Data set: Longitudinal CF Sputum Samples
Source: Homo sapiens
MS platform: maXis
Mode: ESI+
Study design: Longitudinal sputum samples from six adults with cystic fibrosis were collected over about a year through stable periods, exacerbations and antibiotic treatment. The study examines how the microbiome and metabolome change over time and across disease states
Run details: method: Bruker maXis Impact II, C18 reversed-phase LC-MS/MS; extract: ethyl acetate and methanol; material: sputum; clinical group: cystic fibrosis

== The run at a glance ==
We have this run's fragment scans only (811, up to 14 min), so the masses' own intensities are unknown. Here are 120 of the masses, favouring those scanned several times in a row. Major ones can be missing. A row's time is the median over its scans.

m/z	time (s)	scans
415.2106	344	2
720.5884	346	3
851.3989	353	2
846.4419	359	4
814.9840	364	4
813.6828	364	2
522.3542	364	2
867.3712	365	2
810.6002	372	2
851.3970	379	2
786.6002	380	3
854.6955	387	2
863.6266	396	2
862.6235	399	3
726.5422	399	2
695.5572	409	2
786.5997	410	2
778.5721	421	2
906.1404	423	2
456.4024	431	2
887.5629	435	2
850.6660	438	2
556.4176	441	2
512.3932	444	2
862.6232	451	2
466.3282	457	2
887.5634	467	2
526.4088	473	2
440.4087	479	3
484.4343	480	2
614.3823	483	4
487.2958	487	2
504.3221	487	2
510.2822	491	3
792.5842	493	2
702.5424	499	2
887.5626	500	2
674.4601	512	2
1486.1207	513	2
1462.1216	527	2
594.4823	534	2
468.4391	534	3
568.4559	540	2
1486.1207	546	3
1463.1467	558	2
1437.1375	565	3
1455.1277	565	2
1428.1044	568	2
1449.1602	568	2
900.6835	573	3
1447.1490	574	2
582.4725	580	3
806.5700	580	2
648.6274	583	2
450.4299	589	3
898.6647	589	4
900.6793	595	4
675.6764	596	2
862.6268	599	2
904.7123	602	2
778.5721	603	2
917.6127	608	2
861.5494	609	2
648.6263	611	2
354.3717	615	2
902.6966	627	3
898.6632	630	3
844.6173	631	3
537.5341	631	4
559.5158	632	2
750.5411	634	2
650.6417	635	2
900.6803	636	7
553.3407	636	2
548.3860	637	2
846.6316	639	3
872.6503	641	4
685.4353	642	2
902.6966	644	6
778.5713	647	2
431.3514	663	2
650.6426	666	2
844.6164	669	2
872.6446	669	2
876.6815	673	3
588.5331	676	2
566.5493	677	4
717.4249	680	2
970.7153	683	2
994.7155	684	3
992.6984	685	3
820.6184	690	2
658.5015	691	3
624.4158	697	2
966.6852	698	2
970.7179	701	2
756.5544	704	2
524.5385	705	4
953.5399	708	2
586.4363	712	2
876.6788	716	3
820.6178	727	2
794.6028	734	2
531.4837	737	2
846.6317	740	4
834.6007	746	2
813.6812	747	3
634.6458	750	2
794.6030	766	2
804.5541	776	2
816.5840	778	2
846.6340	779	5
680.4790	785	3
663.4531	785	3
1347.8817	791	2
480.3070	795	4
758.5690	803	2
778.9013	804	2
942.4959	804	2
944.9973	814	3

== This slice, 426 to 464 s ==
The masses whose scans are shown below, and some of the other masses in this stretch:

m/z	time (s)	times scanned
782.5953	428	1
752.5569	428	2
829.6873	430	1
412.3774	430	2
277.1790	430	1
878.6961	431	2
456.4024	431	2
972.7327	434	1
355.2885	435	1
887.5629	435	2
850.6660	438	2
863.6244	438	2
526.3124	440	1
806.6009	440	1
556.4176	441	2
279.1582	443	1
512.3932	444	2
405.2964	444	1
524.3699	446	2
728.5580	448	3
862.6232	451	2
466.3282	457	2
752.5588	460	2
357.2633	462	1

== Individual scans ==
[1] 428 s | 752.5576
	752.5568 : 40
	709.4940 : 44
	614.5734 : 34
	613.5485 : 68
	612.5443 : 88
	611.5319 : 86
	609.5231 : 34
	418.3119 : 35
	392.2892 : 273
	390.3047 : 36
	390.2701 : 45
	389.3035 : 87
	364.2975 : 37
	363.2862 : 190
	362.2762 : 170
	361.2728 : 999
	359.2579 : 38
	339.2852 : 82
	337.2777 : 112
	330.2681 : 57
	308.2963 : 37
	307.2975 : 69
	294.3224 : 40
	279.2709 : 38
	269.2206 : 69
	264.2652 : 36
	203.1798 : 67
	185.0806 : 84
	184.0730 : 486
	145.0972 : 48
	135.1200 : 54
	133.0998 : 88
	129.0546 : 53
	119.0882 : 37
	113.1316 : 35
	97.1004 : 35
Ion formula C43H79NO7P+; adduct and structure open. Confidence 0.99. Likely class: Glycerophospholipids.
Fragment ions:
m/z 752.5568 precursor
m/z 612.5443 C37H75NO3P+
m/z 392.2892 C20H43NO4P+
m/z 389.3035 C25H41O3+
m/z 363.2862 C23H39O3+
m/z 361.2728 C23H37O3+
m/z 307.2975 C21H39O+
m/z 203.1798 C15H23+
m/z 185.0806 C9H13O4+
m/z 133.0998 C10H13+
m/z 129.0546 C6H9O3+

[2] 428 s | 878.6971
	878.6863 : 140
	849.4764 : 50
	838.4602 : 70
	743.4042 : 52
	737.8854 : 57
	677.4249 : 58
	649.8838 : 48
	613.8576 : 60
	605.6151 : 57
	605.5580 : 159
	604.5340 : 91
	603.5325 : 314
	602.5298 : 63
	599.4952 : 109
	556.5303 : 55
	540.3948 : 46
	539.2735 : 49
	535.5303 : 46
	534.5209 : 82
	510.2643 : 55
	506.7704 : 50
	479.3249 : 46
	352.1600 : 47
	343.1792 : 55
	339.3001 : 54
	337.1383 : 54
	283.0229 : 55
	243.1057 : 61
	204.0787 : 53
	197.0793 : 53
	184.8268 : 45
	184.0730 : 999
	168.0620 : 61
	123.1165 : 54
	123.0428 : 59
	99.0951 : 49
Lipid: PC O-44:5 (C52H96NO7P, [M+H]+). Only the total of carbons and double bonds is known.
Fragment ions:
m/z 605.5580 C36H78O4P+
m/z 603.5325 C39H71O4+
m/z 556.5303 C34H70NO4+
m/z 534.5209 C35H68NO2+
m/z 479.3249 C28H48O4P+
m/z 337.1383 C14H26O7P+
m/z 197.0793 C10H13O4+
m/z 123.1165 C9H15+
m/z 123.0428 C7H7O2+

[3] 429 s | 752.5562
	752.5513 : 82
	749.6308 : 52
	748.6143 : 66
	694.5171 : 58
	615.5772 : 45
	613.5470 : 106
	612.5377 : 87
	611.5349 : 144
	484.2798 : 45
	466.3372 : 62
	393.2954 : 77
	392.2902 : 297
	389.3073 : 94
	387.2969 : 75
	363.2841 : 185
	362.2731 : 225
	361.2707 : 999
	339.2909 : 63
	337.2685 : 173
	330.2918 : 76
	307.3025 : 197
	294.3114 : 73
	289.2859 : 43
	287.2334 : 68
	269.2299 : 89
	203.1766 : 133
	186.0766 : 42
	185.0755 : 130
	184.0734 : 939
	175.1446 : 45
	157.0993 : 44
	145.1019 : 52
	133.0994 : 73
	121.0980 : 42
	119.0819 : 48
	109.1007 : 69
Ion formula C43H79NO7P+; adduct and structure open. Confidence 0.99. Likely class: Glycerophospholipids.
Fragment ions:
m/z 752.5513 precursor
m/z 694.5171 C40H73NO6P+ (loss of C3H6O)
m/z 611.5349 C41H71O3+
m/z 484.2798 C25H43NO6P+
m/z 361.2707 C23H37O3+
m/z 289.2859 C21H37+
m/z 157.0993 C12H13+
m/z 145.1019 C11H13+
m/z 133.0994 C10H13+
m/z 109.1007 C8H13+

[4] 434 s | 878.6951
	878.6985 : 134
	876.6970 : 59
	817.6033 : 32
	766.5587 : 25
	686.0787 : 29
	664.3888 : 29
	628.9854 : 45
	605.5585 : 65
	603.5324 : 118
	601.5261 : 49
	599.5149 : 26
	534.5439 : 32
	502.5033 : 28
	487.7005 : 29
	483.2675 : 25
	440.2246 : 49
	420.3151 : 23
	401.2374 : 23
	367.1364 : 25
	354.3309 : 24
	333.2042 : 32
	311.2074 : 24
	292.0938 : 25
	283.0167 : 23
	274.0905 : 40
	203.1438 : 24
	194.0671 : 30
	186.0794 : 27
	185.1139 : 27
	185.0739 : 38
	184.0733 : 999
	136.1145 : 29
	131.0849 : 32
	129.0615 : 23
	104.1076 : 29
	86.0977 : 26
[M+H]+ of PC O-44:5, C52H96NO7P (rule-based lipid annotation). Only the total of carbons and double bonds is known.
Fragment ions:
m/z 603.5324 C39H71O4+

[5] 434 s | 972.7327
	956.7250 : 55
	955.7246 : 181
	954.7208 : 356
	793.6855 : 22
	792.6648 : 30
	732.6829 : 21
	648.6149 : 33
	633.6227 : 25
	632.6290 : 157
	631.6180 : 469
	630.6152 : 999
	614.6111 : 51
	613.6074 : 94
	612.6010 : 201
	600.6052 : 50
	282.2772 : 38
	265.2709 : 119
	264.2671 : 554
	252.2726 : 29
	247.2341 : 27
C54H102NO13+; most likely C54H101NO13 as [M+H]+. No structure assigned. Confidence 0.99. Likely class: Sphingolipids.
Fragment ions:
m/z 954.7208 C54H100NO12+ (loss of H2O)
m/z 632.6290 C42H82NO2+
m/z 630.6152 C42H80NO2+
m/z 614.6111 C38H80NO4+
m/z 612.6010 C42H78NO+
m/z 600.6052 C41H78NO+
m/z 264.2671 C18H34N+

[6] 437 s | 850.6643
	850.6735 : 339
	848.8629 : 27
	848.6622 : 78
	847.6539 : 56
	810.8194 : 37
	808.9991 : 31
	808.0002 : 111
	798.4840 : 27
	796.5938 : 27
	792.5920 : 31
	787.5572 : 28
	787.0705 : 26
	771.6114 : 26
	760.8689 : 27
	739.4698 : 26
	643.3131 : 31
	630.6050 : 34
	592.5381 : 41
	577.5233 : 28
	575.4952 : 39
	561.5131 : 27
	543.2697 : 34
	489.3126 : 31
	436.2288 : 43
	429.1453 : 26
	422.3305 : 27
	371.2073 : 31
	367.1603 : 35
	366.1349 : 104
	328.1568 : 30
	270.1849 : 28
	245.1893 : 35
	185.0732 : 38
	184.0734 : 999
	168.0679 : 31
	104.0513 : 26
[M+H]+ of PC O-42:5, C50H92NO7P (rule-based lipid annotation).

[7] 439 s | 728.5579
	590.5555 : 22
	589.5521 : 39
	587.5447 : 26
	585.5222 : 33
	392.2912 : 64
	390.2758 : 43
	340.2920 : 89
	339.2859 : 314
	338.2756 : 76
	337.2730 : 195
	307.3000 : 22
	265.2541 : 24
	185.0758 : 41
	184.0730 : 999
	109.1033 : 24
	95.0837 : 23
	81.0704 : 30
Ion formula C41H79NO7P+; adduct and structure open. Confidence 1.00.
Fragment ions:
m/z 339.2859 C21H39O3+
m/z 337.2730 C21H37O3+

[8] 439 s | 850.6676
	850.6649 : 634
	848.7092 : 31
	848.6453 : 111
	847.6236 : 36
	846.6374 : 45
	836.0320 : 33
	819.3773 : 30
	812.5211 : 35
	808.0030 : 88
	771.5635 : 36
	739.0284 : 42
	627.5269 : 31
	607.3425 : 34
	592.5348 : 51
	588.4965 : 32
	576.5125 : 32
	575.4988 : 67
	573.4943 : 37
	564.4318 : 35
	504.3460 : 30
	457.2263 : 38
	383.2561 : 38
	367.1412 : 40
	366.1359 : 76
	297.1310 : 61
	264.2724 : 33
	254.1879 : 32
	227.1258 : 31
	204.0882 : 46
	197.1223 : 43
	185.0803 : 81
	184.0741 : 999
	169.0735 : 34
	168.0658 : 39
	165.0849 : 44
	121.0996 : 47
ether phosphatidylcholine; PC O-42:5; C50H92NO7P; [M+H]+.
Fragment ions:
m/z 850.6649 precursor
m/z 121.0996 C9H13+

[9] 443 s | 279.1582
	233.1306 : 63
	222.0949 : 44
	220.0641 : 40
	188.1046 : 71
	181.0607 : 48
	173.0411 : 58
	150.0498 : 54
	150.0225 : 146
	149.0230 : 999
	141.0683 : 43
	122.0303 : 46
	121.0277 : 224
C16H23O4+; most likely C16H22O4 as [M+H]+. No structure assigned. Confidence 0.93. Likely class: Benzene and substituted derivatives.
Fragment ions:
m/z 149.0230 C8H5O3+
m/z 141.0683 C11H9+
m/z 121.0277 C7H5O2+

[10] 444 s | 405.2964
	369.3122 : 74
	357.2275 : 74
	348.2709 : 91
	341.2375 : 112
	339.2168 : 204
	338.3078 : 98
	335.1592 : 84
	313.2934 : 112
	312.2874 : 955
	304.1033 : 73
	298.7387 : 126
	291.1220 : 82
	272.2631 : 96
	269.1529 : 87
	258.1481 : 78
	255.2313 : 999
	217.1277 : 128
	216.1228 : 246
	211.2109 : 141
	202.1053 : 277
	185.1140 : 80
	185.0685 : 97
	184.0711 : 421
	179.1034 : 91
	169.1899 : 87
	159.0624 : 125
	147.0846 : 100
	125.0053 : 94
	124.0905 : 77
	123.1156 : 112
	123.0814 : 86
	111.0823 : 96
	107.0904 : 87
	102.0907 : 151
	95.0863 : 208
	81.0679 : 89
Fragments with one fitting formula: 123.0814 C8H11O+, 95.0863 C7H11+. No confident formula. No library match.

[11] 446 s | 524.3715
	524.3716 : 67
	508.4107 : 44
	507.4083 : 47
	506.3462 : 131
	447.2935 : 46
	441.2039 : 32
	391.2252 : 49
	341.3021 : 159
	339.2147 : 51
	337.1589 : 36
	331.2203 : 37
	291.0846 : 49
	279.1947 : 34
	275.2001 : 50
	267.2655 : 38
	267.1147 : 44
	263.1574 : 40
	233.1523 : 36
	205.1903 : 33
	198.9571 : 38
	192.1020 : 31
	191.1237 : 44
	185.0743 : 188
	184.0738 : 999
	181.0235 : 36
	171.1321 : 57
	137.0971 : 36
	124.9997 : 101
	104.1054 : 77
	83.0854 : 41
lysophosphatidylcholine; LPC 18:0; C26H54NO7P; [M+H]+. Branching and the place of the chain on the backbone are not determined.
Fragment ions:
m/z 524.3716 precursor
m/z 341.3021 C21H41O3+
m/z 275.2001 C18H27O2+
m/z 124.9997 C2H6O4P+
m/z 104.1054 C5H14NO+
m/z 83.0854 C6H11+

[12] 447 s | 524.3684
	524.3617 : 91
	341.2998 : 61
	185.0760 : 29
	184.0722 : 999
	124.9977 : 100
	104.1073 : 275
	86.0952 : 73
Level 3: LPC 18:0 | C26H54NO7P | [M+H]+. Branching and the place of the chain on the backbone are not determined.
Fragment ions:
m/z 104.1073 C5H14NO+
m/z 86.0952 C5H12N+

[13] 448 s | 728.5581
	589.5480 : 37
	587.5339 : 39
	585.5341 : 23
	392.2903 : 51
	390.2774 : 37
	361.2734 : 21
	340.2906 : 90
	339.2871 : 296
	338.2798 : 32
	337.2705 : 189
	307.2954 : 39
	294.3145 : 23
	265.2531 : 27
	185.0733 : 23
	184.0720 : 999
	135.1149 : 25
Ion formula C41H79NO7P+; adduct and structure open. Confidence 1.00. Likely class: Glycerophospholipids.
Fragment ions:
m/z 339.2871 C21H39O3+
m/z 337.2705 C21H37O3+

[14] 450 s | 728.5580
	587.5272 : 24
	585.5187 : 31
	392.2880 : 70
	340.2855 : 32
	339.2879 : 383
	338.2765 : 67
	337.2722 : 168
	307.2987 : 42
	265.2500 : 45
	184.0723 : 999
Ion formula C41H79NO7P+; adduct and structure open. Confidence 1.00. Likely class: Glycerophospholipids.
Fragment ions:
m/z 392.2880 C20H43NO4P+
m/z 339.2879 C21H39O3+
m/z 337.2722 C21H37O3+
m/z 307.2987 C21H39O+
m/z 265.2500 C18H33O+

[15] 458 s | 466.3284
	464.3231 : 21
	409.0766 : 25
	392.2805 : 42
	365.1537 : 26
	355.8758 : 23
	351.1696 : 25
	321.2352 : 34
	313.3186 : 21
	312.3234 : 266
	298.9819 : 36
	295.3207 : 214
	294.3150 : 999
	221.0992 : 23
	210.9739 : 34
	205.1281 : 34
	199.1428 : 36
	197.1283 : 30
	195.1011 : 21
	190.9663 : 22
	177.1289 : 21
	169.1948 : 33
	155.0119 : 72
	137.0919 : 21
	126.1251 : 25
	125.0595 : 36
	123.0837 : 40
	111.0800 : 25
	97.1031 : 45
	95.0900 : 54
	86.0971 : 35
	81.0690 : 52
C23H49NO6P+; most likely C23H48NO6P as [M+H]+. No structure assigned. Confidence 0.93.
Possible structures for C23H48NO6P [M+H]+ (probability):
0.09 CCCCCCCCC=CCCCCCCCCNCCOP(=O)(O)OCC(O)CO (in silico)
0.91 something else
Fragment ions:
m/z 312.3234 C20H42NO+
m/z 294.3150 C20H40N+
m/z 81.0690 C6H9+

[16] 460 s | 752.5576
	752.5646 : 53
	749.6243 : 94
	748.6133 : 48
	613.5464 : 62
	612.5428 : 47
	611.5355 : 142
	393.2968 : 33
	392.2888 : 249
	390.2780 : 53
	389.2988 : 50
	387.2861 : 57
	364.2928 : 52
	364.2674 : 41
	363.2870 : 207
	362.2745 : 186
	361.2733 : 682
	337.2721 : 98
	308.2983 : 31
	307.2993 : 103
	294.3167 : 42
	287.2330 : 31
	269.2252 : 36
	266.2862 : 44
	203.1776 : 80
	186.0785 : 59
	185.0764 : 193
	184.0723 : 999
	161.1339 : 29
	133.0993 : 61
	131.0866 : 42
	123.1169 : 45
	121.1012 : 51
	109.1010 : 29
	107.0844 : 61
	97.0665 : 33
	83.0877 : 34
Ion formula C43H79NO7P+; adduct and structure open. Confidence 0.99. Likely class: Glycerophospholipids.
Fragment ions:
m/z 752.5646 precursor
m/z 612.5428 C37H75NO3P+
m/z 611.5355 C41H71O3+
m/z 392.2888 C20H43NO4P+
m/z 387.2861 C25H39O3+
m/z 363.2870 C23H39O3+
m/z 361.2733 C23H37O3+
m/z 337.2721 C21H37O3+
m/z 307.2993 C21H39O+
m/z 294.3167 C20H40N+
m/z 203.1776 C15H23+
m/z 133.0993 C10H13+
m/z 131.0866 C10H11+
m/z 123.1169 C9H15+
m/z 121.1012 C9H13+
m/z 107.0844 C8H11+

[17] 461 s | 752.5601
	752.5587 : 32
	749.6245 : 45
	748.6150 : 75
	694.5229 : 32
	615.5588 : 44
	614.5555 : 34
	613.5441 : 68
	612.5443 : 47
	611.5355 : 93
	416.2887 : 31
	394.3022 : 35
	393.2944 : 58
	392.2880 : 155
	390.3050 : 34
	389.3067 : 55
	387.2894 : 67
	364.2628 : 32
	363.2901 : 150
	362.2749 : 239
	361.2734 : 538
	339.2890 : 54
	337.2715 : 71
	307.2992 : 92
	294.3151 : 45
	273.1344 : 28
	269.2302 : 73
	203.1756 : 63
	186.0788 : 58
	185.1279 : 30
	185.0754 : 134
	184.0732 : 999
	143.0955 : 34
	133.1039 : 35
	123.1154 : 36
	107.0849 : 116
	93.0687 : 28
Ion formula C43H79NO7P+; adduct and structure open. Confidence 0.99. Likely class: Glycerophospholipids.
Fragment ions:
m/z 752.5587 precursor
m/z 612.5443 C37H75NO3P+
m/z 611.5355 C41H71O3+
m/z 392.2880 C20H43NO4P+
m/z 387.2894 C25H39O3+
m/z 363.2901 C23H39O3+
m/z 361.2734 C23H37O3+
m/z 339.2890 C21H39O3+
m/z 337.2715 C21H37O3+
m/z 307.2992 C21H39O+
m/z 294.3151 C20H40N+
m/z 107.0849 C8H11+

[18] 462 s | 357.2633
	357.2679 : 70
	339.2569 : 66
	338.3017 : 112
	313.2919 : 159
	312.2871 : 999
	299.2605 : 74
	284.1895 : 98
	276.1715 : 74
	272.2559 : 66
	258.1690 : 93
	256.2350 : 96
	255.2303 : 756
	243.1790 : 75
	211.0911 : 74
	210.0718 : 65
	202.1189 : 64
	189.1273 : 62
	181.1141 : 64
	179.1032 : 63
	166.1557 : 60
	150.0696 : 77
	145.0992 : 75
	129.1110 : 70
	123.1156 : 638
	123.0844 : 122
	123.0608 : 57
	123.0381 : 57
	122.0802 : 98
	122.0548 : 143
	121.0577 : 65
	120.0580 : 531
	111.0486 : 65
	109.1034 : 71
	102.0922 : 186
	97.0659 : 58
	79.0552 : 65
Fragments with one fitting formula: 122.0802 C4H12NO3+, 102.0922 C5H12NO+, 97.0659 C6H9O+, 79.0552 C6H7+. No confident formula. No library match.

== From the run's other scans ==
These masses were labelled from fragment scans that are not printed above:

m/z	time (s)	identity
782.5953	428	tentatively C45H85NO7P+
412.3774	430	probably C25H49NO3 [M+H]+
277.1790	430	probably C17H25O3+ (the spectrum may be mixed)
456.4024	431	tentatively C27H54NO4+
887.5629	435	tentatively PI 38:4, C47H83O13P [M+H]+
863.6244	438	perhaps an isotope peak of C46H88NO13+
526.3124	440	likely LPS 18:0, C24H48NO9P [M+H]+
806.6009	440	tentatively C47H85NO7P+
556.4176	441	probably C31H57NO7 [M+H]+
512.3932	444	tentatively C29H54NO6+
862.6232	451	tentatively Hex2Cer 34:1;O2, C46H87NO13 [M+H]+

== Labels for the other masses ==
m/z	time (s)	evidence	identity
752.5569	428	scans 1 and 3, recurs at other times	C43H79NO7P+ (perhaps background, or a peak's tail)
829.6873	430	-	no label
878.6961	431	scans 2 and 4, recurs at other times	PC O-44:5, C52H96NO7P [M+H]+ (perhaps background, or a peak's tail)
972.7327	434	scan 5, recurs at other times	probably C54H101NO13 [M+H]+ (perhaps background, or a peak's tail)
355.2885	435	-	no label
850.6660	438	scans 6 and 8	PC O-42:5, C50H92NO7P [M+H]+
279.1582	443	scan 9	probably C16H22O4 [M+H]+
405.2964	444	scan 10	no label
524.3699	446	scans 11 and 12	LPC 18:0, C26H54NO7P [M+H]+
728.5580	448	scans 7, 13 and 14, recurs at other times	C41H79NO7P+ (perhaps background, or a peak's tail)
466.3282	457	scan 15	probably C23H48NO6P [M+H]+
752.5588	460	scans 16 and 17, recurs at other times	C43H79NO7P+ (perhaps background, or a peak's tail)
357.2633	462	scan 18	no label